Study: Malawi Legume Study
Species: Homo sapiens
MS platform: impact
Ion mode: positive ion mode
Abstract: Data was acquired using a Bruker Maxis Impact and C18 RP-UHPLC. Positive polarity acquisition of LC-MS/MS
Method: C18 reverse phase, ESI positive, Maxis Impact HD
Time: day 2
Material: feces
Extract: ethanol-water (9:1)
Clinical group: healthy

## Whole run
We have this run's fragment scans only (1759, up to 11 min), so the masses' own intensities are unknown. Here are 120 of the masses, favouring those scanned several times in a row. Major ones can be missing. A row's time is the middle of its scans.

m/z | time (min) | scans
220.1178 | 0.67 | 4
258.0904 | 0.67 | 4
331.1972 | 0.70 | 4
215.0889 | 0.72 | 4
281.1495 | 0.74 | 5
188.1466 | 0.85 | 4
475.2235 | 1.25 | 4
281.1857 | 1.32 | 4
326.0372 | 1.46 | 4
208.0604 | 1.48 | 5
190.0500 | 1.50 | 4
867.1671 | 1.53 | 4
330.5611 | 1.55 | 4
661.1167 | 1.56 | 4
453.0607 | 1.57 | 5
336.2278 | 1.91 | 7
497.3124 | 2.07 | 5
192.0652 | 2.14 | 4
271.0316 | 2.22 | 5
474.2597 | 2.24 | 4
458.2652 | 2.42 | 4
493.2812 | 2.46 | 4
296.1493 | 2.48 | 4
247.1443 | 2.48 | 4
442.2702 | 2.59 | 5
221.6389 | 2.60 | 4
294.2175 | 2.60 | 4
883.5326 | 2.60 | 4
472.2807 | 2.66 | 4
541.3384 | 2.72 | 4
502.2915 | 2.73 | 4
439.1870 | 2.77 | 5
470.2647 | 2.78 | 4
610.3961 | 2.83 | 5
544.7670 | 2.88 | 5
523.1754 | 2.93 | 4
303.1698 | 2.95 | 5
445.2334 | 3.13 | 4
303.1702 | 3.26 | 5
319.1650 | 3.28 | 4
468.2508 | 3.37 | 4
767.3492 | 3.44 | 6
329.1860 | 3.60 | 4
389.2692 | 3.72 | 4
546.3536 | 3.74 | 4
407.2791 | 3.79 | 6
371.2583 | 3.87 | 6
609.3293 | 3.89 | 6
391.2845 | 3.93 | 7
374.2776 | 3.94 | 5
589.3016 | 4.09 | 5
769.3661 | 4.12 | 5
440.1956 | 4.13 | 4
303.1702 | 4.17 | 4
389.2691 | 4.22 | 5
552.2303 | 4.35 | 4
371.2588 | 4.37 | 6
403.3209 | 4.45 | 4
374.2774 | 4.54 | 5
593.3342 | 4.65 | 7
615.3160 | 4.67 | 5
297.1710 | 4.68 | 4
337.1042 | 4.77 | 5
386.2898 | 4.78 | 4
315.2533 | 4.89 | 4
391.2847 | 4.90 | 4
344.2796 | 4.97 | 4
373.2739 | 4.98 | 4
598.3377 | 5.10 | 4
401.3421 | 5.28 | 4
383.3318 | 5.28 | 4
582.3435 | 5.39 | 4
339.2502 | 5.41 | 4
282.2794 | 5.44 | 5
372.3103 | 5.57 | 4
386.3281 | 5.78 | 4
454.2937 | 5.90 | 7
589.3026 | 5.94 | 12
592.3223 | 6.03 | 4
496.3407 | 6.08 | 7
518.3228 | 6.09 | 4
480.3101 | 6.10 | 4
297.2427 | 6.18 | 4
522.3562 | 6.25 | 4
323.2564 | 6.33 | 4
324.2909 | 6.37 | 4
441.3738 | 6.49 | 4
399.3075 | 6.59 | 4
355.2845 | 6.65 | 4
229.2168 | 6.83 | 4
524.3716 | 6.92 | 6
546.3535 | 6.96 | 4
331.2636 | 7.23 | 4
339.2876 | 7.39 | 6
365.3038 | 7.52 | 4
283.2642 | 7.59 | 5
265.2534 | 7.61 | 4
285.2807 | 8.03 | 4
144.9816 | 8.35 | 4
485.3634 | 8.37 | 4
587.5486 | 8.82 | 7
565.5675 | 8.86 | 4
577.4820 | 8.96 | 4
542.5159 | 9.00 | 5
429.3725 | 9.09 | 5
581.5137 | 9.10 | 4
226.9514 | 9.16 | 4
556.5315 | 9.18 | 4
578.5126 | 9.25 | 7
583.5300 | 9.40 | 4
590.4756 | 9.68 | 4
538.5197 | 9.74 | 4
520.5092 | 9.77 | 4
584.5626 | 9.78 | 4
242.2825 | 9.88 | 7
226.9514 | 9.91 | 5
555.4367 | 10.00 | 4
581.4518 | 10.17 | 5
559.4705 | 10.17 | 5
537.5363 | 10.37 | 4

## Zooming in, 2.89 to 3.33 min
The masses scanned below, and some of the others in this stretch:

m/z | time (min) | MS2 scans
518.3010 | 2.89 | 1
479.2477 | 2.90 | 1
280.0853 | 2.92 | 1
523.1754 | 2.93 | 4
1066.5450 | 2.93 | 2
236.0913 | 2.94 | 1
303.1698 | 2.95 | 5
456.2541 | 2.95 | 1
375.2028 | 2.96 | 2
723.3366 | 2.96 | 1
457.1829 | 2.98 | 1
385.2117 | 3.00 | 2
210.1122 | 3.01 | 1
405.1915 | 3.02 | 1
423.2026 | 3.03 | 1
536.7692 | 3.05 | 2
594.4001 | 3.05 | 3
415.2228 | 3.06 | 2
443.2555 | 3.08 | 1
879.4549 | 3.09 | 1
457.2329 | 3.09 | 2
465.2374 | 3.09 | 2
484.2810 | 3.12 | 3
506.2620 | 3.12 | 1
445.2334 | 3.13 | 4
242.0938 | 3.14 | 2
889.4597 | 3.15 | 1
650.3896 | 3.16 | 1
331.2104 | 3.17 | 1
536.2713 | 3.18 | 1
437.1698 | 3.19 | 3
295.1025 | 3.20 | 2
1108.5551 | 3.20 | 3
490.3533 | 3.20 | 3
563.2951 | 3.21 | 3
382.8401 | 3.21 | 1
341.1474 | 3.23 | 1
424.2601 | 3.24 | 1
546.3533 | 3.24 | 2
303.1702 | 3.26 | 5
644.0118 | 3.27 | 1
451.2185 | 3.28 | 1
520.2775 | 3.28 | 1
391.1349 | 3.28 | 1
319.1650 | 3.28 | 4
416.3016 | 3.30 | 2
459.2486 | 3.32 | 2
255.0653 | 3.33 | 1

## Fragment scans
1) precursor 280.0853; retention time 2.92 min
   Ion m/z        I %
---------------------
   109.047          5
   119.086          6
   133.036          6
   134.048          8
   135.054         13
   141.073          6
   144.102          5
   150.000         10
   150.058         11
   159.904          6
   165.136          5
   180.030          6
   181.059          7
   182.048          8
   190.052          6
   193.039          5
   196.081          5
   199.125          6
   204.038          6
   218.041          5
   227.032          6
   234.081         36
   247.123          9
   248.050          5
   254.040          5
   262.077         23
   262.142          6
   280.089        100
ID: Small ions: 119.086 C9H11+.

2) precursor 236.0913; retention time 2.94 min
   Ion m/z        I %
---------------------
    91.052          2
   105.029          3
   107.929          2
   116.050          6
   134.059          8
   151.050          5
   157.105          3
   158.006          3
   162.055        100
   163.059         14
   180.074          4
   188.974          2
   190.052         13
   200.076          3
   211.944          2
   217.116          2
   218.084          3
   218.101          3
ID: Likely formula C12H13NO4 ([M+H]+, ion C12H14NO4+). A better scan would help confirm this. (p = 0.90).
Peak formulas, by exact mass:
162.055 C9H8NO2+
134.059 C8H8NO+
116.050 C8H6N+

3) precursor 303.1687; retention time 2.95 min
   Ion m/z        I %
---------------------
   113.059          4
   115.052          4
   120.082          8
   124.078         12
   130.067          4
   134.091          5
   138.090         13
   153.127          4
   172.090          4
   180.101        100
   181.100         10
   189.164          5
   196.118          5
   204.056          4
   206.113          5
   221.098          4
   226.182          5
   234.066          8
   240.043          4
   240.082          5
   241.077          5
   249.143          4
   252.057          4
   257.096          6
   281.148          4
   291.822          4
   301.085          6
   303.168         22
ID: Likely formula C17H22N2O3 ([M+H]+, ion C17H23N2O3+). A better scan would help confirm this. (p = 0.74).
Peak formulas, by exact mass:
303.168 C17H23N2O3+ precursor
189.164 C14H21+
181.100 C14H13+
180.101 C10H14NO2+
138.090 C8H12NO+
120.082 C8H10N+
113.059 C6H9O2+

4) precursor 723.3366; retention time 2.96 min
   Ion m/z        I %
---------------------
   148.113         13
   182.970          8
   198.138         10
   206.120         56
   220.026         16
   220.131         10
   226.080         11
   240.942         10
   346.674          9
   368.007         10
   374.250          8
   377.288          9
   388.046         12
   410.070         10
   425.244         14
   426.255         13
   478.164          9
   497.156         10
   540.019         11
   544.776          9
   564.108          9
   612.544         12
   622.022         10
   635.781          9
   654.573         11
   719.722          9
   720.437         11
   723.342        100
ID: Small ions: 148.113 C10H14N+.

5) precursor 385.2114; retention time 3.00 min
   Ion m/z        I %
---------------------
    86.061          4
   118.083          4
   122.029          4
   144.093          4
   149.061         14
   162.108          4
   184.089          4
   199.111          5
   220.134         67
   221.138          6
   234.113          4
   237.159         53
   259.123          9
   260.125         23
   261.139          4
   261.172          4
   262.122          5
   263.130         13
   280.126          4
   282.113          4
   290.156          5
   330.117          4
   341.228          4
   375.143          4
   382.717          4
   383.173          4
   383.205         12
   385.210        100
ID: Tentative composition C22H29N2O4+. (p = 0.53).
Peak formulas, by exact mass:
385.210 C22H29N2O4+ precursor
282.113 C17H16NO3+
263.130 C18H17NO+•
237.159 C13H21N2O2+
234.113 C13H16NO3+
220.134 C13H18NO2+
199.111 C14H15O+
86.061 C4H8NO+

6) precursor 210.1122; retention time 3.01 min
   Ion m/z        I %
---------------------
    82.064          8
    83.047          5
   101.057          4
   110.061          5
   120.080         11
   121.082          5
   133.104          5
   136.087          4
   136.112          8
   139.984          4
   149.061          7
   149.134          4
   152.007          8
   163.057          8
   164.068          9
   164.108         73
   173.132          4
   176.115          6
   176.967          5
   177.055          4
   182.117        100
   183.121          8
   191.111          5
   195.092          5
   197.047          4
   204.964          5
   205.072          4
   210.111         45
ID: Composition C11H16NO3+; not identified further. A better scan would help confirm this. (p = 0.96).
Peak formulas, by exact mass:
210.111 C11H16NO3+ precursor
182.117 C10H16NO2+
136.112 C9H14N+
120.080 C8H10N+
82.064 C5H8N+

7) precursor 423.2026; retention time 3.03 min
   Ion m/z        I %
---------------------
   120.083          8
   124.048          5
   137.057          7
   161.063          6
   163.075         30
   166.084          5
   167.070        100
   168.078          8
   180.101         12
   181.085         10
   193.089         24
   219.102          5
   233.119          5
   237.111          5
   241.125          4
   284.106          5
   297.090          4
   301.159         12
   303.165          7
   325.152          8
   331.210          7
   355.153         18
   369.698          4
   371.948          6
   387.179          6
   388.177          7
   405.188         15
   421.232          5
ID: Tentative composition C22H31O8+. A better scan would help confirm this. (p = 0.74).
Peak formulas, by exact mass:
405.188 C22H29O7+
387.179 C22H27O6+
355.153 C21H23O5+
237.111 C13H17O4+
219.102 C13H15O3+
181.085 C10H13O3+
167.070 C9H11O3+
163.075 C10H11O2+
Chance of each structure for C22H30O8 [M+H]+:
5,5'-Dimethoxysecoisolariciresinol, COc1cc(CC(CO)C(CO)Cc2cc(OC)c(O)c(OC)c2)cc(OC)c1O: 0.24
not listed: 0.76

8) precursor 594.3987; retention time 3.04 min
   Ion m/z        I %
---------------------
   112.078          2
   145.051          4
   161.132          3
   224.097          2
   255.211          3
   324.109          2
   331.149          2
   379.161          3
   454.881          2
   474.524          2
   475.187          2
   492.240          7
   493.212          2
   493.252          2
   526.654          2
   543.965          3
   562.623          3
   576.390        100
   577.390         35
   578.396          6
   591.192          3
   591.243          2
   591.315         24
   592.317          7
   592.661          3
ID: Tentative composition C33H56NO8+. (p = 0.67).
Peak formulas, by exact mass:
576.390 C33H54NO7+

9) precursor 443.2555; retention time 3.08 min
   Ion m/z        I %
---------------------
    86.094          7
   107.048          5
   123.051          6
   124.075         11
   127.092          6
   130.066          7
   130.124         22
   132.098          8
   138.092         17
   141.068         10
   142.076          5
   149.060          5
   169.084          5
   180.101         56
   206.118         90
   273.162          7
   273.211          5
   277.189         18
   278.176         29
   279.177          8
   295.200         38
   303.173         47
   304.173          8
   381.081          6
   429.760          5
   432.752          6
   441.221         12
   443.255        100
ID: Small ions: 138.092 C8H12NO+, 130.124 C7H16NO+, 130.066 C9H8N+.

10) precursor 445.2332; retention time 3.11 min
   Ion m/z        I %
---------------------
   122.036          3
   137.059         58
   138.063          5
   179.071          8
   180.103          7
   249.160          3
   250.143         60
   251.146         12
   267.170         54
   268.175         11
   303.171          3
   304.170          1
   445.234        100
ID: [M+H]+ of C24H32N2O6; best candidate, uncertain: JBIR-94, COc1cc(CCC(=O)NCCCCNC(=O)CCc2ccc(O)c(OC)c2)ccc1O. (p = 0.66). Likely class: Phenols.
Peak formulas, by exact mass:
445.234 C24H33N2O6+ precursor
303.171 C17H23N2O3+
267.170 C14H23N2O3+
250.143 C14H20NO3+
249.160 C14H21N2O2+
180.103 C10H14NO2+
179.071 C10H11O3+
137.059 C8H9O2+
Chance of each structure for C24H32N2O6 [M+H]+:
JBIR-94, COc1cc(CCC(=O)NCCCCNC(=O)CCc2ccc(O)c(OC)c2)ccc1O: 0.66
not listed: 0.34

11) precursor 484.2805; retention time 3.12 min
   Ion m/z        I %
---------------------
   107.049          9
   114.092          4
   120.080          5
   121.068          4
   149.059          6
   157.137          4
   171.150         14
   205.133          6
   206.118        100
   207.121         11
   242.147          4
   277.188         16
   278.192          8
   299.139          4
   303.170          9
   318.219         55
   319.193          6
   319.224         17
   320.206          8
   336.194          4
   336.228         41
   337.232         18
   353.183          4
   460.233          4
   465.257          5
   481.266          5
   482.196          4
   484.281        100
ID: [M+H]+ of C27H37N3O5; best candidate, uncertain: CC(=O)NCCCCN(CCCNC(=O)CCc1ccc(O)cc1)C(=O)CCc1ccc(O)cc1. (p = 0.62).
Peak formulas, by exact mass:
484.281 C27H38N3O5+ precursor
336.228 C18H30N3O3+
303.170 C17H23N2O3+
206.118 C12H16NO2+
205.133 C12H17N2O+
171.150 C9H19N2O+
149.059 C9H9O2+
120.080 C8H10N+
114.092 C6H12NO+
107.049 C7H7O+
Chance of each structure for C27H37N3O5 [M+H]+:
CC(=O)NCCCCN(CCCNC(=O)CCc1ccc(O)cc1)C(=O)CCc1ccc(O)cc1: 0.62
not listed: 0.38

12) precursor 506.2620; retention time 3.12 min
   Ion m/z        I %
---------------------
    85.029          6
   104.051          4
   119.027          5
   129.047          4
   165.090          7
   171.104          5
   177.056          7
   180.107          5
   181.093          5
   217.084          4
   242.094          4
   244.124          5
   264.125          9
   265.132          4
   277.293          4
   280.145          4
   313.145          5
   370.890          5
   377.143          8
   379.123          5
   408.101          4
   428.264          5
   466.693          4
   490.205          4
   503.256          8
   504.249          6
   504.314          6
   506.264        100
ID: Comes out with scan 11, and together they fit one molecule, C27H37N3O5, as [M+H]+ there and [M+Na]+ here. That would make the ion C27H37N3NaO5+.

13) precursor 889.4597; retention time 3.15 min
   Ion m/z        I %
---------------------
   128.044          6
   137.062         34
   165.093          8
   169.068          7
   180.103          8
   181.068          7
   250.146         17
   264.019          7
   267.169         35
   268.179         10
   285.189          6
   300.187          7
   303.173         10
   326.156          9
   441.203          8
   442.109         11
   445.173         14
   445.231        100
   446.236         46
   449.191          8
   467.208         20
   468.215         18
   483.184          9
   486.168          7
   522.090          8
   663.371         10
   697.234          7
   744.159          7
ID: Appears at about the same time as scan 10, and the two masses fit one molecule, C24H32N2O6, as [M+H]+ there and [2M+H]+ here. The ion is then C48H65N4O12+.
Peak formulas, by exact mass:
441.203 C24H29N2O6+
326.156 C11H24N3O8+
268.179 C17H22N3+
267.169 C14H23N2O3+
250.146 C17H18N2+•
180.103 C10H14NO2+

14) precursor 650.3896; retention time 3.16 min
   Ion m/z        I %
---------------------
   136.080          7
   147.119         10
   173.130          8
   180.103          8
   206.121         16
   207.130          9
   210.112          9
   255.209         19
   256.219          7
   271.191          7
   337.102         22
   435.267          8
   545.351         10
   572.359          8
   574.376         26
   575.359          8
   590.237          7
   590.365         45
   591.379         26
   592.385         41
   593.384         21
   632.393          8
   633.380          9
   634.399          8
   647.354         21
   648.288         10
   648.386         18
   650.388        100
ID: Mass differences fit C2H5NO2 to 575.359.

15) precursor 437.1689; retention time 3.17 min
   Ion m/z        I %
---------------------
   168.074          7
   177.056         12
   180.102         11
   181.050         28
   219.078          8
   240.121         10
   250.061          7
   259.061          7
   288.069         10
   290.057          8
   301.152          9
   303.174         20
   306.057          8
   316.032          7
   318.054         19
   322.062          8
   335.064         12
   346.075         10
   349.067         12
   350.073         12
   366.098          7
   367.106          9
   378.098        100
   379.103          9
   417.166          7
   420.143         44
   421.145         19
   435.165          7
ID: Tentative composition C24H25N2O6+. A better scan would help confirm this. (p = 0.64).
Peak formulas, by exact mass:
420.143 C24H22NO6+
378.098 C21H16NO6+
367.106 C23H15N2O3+
366.098 C20H16NO6+
335.064 C18H11N2O5+
318.054 C19H10O5+•
303.174 C22H23O+
259.061 C14H11O5+
181.050 C9H9O4+
180.102 C10H14NO2+

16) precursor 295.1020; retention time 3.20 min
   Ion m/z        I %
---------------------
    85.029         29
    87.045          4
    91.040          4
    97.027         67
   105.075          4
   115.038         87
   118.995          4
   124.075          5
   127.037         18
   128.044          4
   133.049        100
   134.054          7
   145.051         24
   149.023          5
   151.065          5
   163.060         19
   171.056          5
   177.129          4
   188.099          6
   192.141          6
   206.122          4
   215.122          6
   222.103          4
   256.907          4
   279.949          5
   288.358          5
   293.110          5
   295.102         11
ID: Likely formula C11H18O9 ([M+H]+, ion C11H19O9+). A better scan would help confirm this. (p = 0.74).
Peak formulas, by exact mass:
295.102 C11H19O9+ precursor
163.060 C6H11O5+
149.023 C8H5O3+
133.049 C5H9O4+
115.038 C5H7O3+
91.040 C3H7O3+
85.029 C4H5O2+
Chance of each structure for C11H20O10 [M+H-H2O]+:
Vicianose, OC1COC(OCC2OC(O)C(O)C(O)C2O)C(O)C1O: 0.10
not listed: 0.90

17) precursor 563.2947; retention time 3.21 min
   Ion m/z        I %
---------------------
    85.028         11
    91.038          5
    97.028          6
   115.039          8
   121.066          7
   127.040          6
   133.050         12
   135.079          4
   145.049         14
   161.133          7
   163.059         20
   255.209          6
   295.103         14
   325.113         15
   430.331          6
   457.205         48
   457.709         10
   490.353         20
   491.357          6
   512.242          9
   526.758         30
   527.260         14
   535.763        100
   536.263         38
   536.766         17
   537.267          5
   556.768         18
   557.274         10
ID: Small ions: 161.133 C12H17+, 121.066 C8H9O+, 115.039 C5H7O3+.

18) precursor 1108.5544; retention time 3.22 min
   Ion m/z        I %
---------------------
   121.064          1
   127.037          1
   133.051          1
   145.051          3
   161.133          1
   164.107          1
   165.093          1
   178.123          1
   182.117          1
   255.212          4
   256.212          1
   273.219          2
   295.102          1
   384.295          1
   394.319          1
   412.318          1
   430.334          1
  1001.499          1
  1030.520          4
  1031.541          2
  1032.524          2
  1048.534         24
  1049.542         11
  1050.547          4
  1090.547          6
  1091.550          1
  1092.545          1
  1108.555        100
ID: Tentative composition C52H86NO24+. A better scan would help confirm this. (p = 0.73).
Peak formulas, by exact mass:
1108.555 C52H86NO24+ precursor
1090.547 C52H84NO23+
1049.542 C50H83NO22+•
1048.534 C50H82NO22+
1032.524 C46H82NO24+
1031.541 C51H83O21+
1030.520 C50H80NO21+
1001.499 C49H77O21+
430.334 C27H44NO3+
273.219 C19H29O+
255.212 C19H27+
182.117 C10H16NO2+
178.123 C11H16NO+
145.051 C9H7NO+•
121.064 C8H9O+

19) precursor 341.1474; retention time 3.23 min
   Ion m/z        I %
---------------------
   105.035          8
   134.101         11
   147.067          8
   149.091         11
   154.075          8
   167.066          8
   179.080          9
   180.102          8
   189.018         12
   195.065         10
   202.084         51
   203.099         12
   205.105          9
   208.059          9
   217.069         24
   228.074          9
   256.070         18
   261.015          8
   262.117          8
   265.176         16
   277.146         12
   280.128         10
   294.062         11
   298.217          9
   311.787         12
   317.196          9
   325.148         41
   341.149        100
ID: Tentative composition C17H22N2NaO4+. A better scan would help confirm this.

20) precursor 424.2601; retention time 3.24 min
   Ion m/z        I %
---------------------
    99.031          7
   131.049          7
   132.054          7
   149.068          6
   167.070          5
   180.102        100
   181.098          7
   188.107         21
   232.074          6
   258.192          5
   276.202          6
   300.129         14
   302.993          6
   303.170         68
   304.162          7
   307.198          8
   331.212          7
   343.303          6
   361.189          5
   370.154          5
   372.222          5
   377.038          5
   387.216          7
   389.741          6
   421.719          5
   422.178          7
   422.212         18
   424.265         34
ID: Tentative composition C25H34N3O3+. (p = 0.57).
Peak formulas, by exact mass:
361.189 C23H25N2O2+
303.170 C17H23N2O3+
188.107 C12H14NO+
181.098 C9H13N2O2+
180.102 C10H14NO2+
167.070 C9H11O3+
131.049 C9H7O+

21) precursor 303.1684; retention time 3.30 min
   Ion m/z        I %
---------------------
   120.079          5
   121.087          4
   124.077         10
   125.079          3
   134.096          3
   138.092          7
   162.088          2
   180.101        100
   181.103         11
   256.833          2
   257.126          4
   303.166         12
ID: Likely formula C17H22N2O3 ([M+H]+, ion C17H23N2O3+). A better scan would help confirm this. (p = 0.84).
Peak formulas, by exact mass:
180.101 C10H14NO2+

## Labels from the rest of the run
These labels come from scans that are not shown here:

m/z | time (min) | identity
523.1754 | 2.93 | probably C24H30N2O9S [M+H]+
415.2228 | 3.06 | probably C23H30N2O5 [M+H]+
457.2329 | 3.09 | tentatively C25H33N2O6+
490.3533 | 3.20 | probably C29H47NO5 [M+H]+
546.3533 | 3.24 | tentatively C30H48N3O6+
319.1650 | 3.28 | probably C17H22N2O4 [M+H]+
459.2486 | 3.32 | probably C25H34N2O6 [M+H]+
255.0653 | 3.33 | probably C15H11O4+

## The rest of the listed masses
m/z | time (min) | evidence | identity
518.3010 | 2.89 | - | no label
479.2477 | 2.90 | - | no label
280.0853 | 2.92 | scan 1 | no label
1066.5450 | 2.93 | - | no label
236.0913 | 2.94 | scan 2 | probably C12H13NO4 [M+H]+
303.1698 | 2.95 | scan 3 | probably C17H22N2O3 [M+H]+
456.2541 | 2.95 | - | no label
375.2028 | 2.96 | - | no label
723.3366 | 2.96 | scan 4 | no label
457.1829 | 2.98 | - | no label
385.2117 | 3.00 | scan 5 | tentatively C22H29N2O4+
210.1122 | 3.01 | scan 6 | probably C11H16NO3+
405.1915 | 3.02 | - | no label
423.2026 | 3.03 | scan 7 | tentatively C22H31O8+
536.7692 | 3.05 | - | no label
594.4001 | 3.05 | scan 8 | tentatively C33H56NO8+
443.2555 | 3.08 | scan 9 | no label
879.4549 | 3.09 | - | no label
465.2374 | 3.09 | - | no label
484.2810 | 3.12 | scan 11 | tentatively CC(=O)NCCCCN(CCCNC(=O)CCc1ccc(O)cc1)C(=O)CCc1ccc(O)cc1, C27H37N3O5 [M+H]+
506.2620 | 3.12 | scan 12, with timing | probably [M+Na]+ of the molecule that gives 484.2810 (C27H37N3O5)
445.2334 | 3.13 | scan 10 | tentatively JBIR-94, C24H32N2O6 [M+H]+
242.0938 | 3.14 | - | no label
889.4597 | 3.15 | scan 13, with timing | probably [2M+H]+ of the molecule that gives 445.2334 (tentatively JBIR-94)
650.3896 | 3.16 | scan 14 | no label
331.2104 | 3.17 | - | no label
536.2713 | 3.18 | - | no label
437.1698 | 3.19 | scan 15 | tentatively C24H25N2O6+
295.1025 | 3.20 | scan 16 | probably C11H18O9 [M+H]+
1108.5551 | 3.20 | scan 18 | tentatively C52H86NO24+
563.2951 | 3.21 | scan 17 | no label
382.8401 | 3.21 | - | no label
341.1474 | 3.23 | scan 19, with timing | probably [M+Na]+ of the molecule that gives 319.1650 (C17H22N2O4)
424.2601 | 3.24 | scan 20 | tentatively C25H34N3O3+
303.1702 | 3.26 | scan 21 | probably C17H22N2O3 [M+H]+
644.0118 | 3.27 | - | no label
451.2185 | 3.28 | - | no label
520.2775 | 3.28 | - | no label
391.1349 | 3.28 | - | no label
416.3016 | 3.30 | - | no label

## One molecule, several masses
- At 3.12 min, 2 masses probably come from one molecule, tentatively CC(=O)NCCCCN(CCCNC(=O)CCc1ccc(O)cc1)C(=O)CCc1ccc(O)cc1 (C27H37N3O5): 484.2810 [M+H]+ and 506.2620 [M+Na]+.
- At 3.13 min, 2 masses probably come from one molecule, tentatively JBIR-94 (C24H32N2O6): 445.2334 [M+H]+ and 889.4597 [2M+H]+.
- At 3.28 min, 2 masses probably come from one molecule, C17H22N2O4: 319.1650 [M+H]+ and 341.1474 [M+Na]+.